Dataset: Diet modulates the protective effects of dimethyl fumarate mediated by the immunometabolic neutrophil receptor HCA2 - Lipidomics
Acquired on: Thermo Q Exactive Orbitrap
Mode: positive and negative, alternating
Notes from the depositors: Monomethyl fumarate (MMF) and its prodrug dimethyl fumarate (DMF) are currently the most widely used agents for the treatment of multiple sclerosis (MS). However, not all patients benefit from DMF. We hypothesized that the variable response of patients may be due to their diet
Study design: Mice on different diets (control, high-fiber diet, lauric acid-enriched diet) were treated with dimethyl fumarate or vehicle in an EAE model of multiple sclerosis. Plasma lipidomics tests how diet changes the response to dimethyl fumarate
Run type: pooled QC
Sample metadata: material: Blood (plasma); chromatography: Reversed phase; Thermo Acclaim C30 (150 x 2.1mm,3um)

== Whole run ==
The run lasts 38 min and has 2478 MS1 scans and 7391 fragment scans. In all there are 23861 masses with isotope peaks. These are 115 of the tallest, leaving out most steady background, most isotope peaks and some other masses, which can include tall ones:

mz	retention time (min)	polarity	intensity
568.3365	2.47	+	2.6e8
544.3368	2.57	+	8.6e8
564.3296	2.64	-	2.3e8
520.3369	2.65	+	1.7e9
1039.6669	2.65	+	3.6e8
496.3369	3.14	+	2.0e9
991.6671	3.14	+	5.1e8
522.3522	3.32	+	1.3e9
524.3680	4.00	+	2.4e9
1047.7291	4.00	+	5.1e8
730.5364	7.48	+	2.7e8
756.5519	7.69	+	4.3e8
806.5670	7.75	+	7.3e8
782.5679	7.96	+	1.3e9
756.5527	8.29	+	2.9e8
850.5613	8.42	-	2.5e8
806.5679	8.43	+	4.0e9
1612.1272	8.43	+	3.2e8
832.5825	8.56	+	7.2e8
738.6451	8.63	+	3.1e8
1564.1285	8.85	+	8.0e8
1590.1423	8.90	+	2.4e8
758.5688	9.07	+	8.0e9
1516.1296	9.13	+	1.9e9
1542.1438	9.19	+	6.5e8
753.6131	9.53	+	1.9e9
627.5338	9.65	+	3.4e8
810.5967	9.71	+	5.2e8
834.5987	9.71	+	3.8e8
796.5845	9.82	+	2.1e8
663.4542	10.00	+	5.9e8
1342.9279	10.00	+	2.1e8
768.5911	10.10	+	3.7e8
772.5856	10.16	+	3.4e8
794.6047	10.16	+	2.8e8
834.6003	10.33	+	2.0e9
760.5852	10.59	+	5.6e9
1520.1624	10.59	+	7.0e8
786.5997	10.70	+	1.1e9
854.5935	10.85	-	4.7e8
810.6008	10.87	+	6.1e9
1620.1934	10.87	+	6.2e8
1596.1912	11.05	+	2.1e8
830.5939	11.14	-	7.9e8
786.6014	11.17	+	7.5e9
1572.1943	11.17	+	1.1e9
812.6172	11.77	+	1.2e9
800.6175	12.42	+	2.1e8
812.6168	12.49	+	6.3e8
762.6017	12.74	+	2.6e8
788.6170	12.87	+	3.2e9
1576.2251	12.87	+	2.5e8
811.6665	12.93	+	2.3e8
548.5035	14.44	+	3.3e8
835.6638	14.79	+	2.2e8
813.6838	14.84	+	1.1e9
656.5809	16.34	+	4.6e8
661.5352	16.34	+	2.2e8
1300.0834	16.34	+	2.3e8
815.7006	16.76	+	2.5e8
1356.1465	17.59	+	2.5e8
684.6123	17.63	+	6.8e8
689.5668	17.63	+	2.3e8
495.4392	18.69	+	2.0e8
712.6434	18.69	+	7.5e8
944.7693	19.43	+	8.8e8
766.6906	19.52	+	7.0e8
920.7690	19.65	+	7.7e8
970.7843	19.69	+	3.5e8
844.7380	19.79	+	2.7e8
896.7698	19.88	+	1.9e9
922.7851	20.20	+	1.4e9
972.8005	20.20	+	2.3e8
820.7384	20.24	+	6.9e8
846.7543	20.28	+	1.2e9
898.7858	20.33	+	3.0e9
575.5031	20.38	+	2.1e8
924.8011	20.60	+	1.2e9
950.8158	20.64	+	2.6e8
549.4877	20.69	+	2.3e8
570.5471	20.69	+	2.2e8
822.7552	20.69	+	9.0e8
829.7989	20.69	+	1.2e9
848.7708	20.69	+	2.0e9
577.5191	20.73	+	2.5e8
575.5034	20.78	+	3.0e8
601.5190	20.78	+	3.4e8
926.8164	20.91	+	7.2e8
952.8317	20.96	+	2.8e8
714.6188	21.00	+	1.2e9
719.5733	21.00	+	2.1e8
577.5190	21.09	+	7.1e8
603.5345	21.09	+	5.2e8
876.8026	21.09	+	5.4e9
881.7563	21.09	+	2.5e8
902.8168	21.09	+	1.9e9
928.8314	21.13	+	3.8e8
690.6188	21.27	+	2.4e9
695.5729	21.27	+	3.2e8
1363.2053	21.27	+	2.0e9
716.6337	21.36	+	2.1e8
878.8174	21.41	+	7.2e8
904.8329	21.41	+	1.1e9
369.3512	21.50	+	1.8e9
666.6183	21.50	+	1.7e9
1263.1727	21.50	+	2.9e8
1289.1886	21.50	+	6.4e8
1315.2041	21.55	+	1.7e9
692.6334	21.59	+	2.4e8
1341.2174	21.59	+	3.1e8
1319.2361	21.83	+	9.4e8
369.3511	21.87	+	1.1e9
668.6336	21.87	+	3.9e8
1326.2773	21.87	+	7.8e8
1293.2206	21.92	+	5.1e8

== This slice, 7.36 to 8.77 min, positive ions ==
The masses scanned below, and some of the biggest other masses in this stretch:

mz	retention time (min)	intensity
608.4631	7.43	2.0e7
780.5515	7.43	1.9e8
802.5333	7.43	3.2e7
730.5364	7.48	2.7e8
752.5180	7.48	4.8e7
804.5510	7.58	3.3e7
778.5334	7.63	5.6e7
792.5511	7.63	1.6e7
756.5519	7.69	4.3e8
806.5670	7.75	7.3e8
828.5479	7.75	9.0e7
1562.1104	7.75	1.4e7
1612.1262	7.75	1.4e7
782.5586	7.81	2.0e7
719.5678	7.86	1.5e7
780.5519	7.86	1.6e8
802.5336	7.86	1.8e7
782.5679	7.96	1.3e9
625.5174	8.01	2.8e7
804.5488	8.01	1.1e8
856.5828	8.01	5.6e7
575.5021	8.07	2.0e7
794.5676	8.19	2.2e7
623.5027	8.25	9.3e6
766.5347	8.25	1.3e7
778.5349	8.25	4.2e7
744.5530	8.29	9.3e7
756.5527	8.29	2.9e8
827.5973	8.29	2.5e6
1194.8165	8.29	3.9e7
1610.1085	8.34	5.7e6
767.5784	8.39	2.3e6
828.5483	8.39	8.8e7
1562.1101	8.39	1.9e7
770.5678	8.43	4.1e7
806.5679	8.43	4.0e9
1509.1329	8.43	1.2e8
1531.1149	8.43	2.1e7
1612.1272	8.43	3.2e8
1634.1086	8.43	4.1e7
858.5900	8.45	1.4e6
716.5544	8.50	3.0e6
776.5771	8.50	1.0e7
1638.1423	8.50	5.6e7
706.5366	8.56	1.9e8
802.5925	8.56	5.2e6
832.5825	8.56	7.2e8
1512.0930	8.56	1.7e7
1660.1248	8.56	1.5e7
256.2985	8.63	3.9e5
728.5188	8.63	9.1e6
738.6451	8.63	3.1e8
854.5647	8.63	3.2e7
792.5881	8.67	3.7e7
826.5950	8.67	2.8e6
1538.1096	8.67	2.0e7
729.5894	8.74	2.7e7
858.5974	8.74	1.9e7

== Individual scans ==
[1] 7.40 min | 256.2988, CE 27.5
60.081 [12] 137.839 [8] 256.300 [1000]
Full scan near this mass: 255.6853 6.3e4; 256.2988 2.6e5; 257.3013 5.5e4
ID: [M]+ of C17H38N; probably Trimethyltetradecylammonium, CCCCCCCCCCCCCC[N+](C)(C)C or a near isomer. Class: Organonitrogen compounds. A better scan would help confirm this.
Peaks:
256.300 = C17H38N+ precursor
60.081 = C3H10N+ loss of C14H28

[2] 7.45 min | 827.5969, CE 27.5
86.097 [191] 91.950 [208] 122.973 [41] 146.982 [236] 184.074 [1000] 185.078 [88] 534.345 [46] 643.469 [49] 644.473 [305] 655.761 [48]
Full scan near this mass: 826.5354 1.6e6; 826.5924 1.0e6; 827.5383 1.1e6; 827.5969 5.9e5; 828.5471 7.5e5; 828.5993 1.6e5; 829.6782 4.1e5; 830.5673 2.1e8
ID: Probably PC 38:4;O, C46H84NO9P, as [M+H]+. What was isolated is the M+1 isotope of that ion. The spectrum may be mixed.

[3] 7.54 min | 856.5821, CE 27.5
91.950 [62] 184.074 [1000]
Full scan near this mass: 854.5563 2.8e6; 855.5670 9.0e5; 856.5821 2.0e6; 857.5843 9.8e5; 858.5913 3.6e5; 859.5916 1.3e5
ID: phosphatidylcholine; PC 42:9; C50H82NO8P; [M+H]+.
Peaks:
184.074 = C5H15NO4P+

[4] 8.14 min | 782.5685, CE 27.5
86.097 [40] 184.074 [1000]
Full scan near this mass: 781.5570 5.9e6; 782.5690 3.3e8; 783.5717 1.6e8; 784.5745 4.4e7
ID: [M+H]+ of PC 36:4, C44H80NO8P.
Peaks:
184.074 = C5H15NO4P+
86.097 = C5H12N+

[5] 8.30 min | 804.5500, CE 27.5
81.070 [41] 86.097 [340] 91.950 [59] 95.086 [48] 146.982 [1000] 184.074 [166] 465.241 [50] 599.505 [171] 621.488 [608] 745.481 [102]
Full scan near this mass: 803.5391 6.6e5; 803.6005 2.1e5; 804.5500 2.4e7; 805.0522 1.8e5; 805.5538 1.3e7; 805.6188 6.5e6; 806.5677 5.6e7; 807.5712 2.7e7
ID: Elutes with scan 4, and the two masses fit one molecule, C44H80NO8P, as [M+H]+ there and [M+Na]+ here. The ion is then C44H80NNaO8P+.
Peaks:
745.481 = C41H71NaO8P+ loss of C3H9N
146.982 = C2H5NaO4P+
95.086 = C7H11+
86.097 = C5H12N+
81.070 = C6H9+

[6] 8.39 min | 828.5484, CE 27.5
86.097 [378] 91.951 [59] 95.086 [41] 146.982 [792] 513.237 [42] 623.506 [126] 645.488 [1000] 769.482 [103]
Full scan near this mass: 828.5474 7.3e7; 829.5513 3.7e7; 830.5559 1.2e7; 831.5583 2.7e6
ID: Ion C46H80NNaO8P+, likely [M+Na]+ of C46H80NO8P; structure open.
Peaks:
769.482 = C43H71NaO8P+ loss of C3H9N
513.237 = C27H39NaO6P+
146.982 = C2H5NaO4P+
95.086 = C7H11+
86.097 = C5H12N+

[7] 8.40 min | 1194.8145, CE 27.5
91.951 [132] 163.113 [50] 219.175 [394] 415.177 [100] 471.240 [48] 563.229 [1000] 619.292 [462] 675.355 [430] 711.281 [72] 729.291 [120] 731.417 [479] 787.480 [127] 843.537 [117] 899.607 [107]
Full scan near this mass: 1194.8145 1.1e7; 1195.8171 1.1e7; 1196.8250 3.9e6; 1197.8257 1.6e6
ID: Tentative composition C73H112NO12+.
Peaks:
899.607 = C56H83O9+
843.537 = C52H75O9+
787.480 = C48H67O9+
731.417 = C44H59O9+
729.291 = C41H45O12+
675.355 = C40H51O9+
471.240 = C27H35O7+
415.177 = C23H27O7+
219.175 = C15H23O+
163.113 = C11H15O+

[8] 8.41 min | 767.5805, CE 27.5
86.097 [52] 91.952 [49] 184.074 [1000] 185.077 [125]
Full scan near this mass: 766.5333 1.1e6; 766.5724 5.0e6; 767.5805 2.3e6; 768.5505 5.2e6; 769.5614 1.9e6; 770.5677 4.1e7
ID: The ion is C44H81NO7P+. Class: Glycerophospholipids. What was isolated is the M+1 isotope of that ion.

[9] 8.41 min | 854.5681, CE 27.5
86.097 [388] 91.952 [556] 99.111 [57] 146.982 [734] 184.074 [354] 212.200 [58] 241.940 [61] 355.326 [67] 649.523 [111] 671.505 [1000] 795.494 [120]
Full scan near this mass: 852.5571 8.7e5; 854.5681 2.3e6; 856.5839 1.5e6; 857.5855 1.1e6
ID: Ion C48H82NNaO8P+, likely [M+Na]+ of C48H82NO8P; structure open.
Peaks:
795.494 = C45H73NaO8P+ loss of C3H9N
212.200 = C13H26NO+
146.982 = C2H5NaO4P+
86.097 = C5H12N+

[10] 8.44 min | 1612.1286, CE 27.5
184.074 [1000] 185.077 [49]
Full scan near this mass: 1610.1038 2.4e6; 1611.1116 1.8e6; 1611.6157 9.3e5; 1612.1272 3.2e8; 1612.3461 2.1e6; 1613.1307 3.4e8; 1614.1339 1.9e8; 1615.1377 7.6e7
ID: Probably PC 38:6, C46H80NO8P, as [2M+H]+. This ion alone may not settle the call.
Peaks:
184.074 = C5H15NO4P+

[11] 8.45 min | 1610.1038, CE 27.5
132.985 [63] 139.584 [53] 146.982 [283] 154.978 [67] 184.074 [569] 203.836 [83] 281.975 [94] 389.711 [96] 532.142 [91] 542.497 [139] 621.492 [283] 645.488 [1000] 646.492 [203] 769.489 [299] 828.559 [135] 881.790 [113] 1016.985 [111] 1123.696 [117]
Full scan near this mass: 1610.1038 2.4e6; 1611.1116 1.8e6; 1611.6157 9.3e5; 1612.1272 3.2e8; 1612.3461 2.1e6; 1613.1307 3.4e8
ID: Tentative composition C90H160N2NaO16P2+. This ion alone may not settle the call. Much of the strong signal is not assigned to this ion.

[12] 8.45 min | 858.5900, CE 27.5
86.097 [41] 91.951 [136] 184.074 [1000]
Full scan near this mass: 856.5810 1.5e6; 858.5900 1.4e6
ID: Tentative composition C46H85NO11P+. A better scan would help confirm this.
Peaks:
184.074 = C5H15NO4P+
86.097 = C5H12N+

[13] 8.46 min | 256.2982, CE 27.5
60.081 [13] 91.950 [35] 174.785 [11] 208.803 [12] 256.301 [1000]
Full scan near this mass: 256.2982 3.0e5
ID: Tentative composition C17H38N+. A better scan would help confirm this.

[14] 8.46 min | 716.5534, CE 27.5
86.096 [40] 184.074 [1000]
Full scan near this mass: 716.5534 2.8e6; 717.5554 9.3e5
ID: Ion C40H79NO7P+, likely [M+H]+ of C40H78NO7P; structure open.
Peaks:
184.074 = C5H15NO4P+
86.096 = C5H12N+

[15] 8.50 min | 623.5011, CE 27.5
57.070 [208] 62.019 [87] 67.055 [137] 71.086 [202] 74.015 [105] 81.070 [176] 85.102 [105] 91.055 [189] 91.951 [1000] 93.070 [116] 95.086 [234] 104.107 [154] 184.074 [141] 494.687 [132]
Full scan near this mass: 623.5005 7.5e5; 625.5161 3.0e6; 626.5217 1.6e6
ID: The ion is C41H67O4+. Class: Glycerolipids. A better scan would help confirm this.
Peaks:
95.086 = C7H11+
93.070 = C7H9+
91.055 = C7H7+
85.102 = C6H13+
81.070 = C6H9+
71.086 = C5H11+
67.055 = C5H7+
57.070 = C4H9+

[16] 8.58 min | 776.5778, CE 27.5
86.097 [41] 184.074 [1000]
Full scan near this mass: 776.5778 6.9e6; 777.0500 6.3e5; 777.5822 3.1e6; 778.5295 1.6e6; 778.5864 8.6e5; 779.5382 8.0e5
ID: Probably PC 34:1;O, C42H82NO9P, as [M+H]+.
Peaks:
184.074 = C5H15NO4P+
86.097 = C5H12N+

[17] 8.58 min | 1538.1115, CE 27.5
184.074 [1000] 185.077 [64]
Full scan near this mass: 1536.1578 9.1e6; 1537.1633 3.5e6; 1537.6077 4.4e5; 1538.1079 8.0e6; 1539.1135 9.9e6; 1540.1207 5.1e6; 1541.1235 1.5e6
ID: Probably PC 34:2, C42H80NO8P, as [2M+Na]+. This ion alone may not settle the call.

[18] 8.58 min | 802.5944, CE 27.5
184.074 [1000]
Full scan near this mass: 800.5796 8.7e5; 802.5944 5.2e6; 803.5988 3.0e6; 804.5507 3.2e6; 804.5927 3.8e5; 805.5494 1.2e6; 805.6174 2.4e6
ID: Probably PC 36:2;O, C44H84NO9P, as [M+H]+. A better scan would help confirm this.
Peaks:
184.074 = C5H15NO4P+

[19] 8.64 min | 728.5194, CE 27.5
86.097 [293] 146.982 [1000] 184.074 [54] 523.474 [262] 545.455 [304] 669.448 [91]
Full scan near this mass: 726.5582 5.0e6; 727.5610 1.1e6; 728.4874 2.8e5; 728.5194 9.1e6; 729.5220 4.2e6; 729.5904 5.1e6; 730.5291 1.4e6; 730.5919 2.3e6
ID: Ion C38H76NNaO8P+, likely [M+Na]+ of C38H76NO8P; structure open. Class: Glycerophospholipids.
Peaks:
669.448 = C35H67NaO8P+ loss of C3H9N
146.982 = C2H5NaO4P+
86.097 = C5H12N+

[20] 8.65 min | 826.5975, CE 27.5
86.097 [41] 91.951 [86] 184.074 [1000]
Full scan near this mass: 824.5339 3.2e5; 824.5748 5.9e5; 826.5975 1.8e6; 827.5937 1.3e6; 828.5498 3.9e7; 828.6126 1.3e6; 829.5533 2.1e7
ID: Probably PC 38:4;O, C46H84NO9P, as [M+H]+.
Peaks:
184.074 = C5H15NO4P+
86.097 = C5H12N+

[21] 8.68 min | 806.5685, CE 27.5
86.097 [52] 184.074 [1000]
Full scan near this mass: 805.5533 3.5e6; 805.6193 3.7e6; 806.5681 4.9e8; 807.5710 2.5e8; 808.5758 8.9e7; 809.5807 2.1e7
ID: This mass peaks at the same time as that of scan 10, and together they fit one molecule, C46H80NO8P, as [2M+H]+ there and [M+H]+ here. [M+H]+ of PC 38:6, C46H80NO8P.
Peaks:
184.074 = C5H15NO4P+
86.097 = C5H12N+

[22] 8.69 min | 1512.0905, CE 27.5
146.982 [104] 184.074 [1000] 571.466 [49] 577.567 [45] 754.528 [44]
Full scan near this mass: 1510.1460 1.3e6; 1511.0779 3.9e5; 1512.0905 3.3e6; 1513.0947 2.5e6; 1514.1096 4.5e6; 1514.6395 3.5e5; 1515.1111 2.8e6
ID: Tentatively the lipid PC 34:3 (C42H78NO8P, [2M+H]+). This ion alone may not settle the call.
Peaks:
184.074 = C5H15NO4P+

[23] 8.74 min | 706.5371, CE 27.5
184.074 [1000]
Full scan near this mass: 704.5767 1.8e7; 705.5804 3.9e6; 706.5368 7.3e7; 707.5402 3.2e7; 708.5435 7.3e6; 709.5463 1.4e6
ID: Comes out with scan 19, and the two masses fit one molecule, C38H76NO8P, as [M+Na]+ there and [M+H]+ here. [M+H]+ of PC 30:0, C38H76NO8P.
Peaks:
184.074 = C5H15NO4P+

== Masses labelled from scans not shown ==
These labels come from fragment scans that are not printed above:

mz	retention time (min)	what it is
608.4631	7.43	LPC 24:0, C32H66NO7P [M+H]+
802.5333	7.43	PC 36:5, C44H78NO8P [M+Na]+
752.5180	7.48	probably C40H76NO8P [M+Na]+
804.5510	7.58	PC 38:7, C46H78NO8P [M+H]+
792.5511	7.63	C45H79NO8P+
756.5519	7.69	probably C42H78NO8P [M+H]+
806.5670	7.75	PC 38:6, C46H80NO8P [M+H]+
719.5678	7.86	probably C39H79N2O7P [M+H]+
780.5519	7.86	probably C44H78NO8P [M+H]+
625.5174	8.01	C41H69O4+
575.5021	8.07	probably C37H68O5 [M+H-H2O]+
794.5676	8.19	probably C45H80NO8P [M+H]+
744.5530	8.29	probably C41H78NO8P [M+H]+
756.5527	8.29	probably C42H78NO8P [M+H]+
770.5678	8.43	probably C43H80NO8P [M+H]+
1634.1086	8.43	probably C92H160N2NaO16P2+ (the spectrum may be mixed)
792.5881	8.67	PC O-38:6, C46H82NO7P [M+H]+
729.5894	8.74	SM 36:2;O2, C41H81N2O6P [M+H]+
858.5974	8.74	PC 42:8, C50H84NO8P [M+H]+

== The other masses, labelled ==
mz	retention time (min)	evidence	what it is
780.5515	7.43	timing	probably [M+H]+ of the molecule that gives 802.5333 (PC 36:5)
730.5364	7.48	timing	probably [M+H]+ of the molecule that gives 752.5180 (C40H76NO8P)
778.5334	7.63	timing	probably [M+Na]+ of the molecule that gives 756.5519 (C42H78NO8P)
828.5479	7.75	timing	probably [M+Na]+ of the molecule that gives 806.5670 (PC 38:6)
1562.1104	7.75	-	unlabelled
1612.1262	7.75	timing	probably [2M+H]+ of the molecule that gives 806.5670 (PC 38:6)
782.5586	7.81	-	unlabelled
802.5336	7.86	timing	probably [M+Na]+ of the molecule that gives 780.5519 (C44H78NO8P)
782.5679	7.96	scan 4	PC 36:4, C44H80NO8P [M+H]+
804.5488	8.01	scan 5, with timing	probably [M+Na]+ of the molecule that gives 782.5679 (PC 36:4)
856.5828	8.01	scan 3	PC 42:9, C50H82NO8P [M+H]+
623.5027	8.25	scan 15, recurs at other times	probably C41H67O4+ (perhaps background, or a peak's tail)
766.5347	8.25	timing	probably [M+Na]+ of the molecule that gives 744.5530 (C41H78NO8P)
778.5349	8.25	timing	probably [M+Na]+ of the molecule that gives 756.5527 (C42H78NO8P)
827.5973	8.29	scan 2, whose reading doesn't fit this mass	unlabelled
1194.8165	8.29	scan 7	tentatively C73H112NO12+
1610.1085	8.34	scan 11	tentatively C90H160N2NaO16P2+ (the spectrum may be mixed)
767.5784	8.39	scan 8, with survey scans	probably an isotope peak of 766.5726
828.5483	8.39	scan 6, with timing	probably [M+Na]+ of the molecule that gives 806.5679 (PC 38:6)
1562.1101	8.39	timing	probably [2M+Na]+ of the molecule that gives 770.5678 (C43H80NO8P)
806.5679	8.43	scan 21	PC 38:6, C46H80NO8P [M+H]+
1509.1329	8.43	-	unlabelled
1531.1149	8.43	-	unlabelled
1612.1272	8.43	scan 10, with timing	probably [2M+H]+ of the molecule that gives 806.5679 (PC 38:6)
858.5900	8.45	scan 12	tentatively C46H85NO11P+
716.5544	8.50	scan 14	probably C40H78NO7P [M+H]+
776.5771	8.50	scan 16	likely PC 34:1;O, C42H82NO9P [M+H]+
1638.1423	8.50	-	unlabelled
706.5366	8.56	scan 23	PC 30:0, C38H76NO8P [M+H]+
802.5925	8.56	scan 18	likely PC 36:2;O, C44H84NO9P [M+H]+
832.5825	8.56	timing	probably [M+H]+ of the molecule that gives 854.5647 (C48H82NO8P)
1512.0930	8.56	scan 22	tentatively PC 34:3, C42H78NO8P [2M+H]+
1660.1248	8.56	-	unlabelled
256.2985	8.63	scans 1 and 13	likely Trimethyltetradecylammonium or an isomer, C17H38N [M]+, usually a lab contaminant
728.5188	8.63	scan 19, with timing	probably [M+Na]+ of the molecule that gives 706.5366 (PC 30:0)
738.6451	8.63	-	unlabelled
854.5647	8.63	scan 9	probably C48H82NO8P [M+Na]+
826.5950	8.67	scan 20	likely PC 38:4;O, C46H84NO9P [M+H]+
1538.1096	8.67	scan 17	likely PC 34:2, C42H80NO8P [2M+Na]+

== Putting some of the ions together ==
- At 7.43 min, 2 masses probably come from one molecule, PC 36:5 (C44H78NO8P): 802.5333 [M+Na]+ and 780.5515 [M+H]+.
- At 7.48 min, 2 masses probably come from one molecule, C40H76NO8P: 752.5180 [M+Na]+ and 730.5364 [M+H]+.
- At 7.69 min, 2 masses probably come from one molecule, C42H78NO8P: 756.5519 [M+H]+ and 778.5334 [M+Na]+.
- At 7.75 min, 3 masses probably come from one molecule, PC 38:6 (C46H80NO8P): 806.5670 [M+H]+, 828.5479 [M+Na]+ and 1612.1262 [2M+H]+.
- At 7.86 min, 2 masses probably come from one molecule, C44H78NO8P: 780.5519 [M+H]+ and 802.5336 [M+Na]+.
- At 7.96 min, 2 masses probably come from one molecule, PC 36:4 (C44H80NO8P): 782.5679 [M+H]+ and 804.5488 [M+Na]+.
- At 8.29 min, 2 masses probably come from one molecule, C42H78NO8P: 756.5527 [M+H]+ and 778.5349 [M+Na]+.
- At 8.29 min, 2 masses probably come from one molecule, C41H78NO8P: 744.5530 [M+H]+ and 766.5347 [M+Na]+.
- At 8.43 min, 3 masses probably come from one molecule, PC 38:6 (C46H80NO8P): 806.5679 [M+H]+, 828.5483 [M+Na]+ and 1612.1272 [2M+H]+.
- At 8.43 min, 2 masses probably come from one molecule, C43H80NO8P: 770.5678 [M+H]+ and 1562.1101 [2M+Na]+.
- At 8.56 min, 2 masses probably come from one molecule, PC 30:0 (C38H76NO8P): 706.5366 [M+H]+ and 728.5188 [M+Na]+.
- At 8.63 min, 2 masses probably come from one molecule, C48H82NO8P: 854.5647 [M+Na]+ and 832.5825 [M+H]+.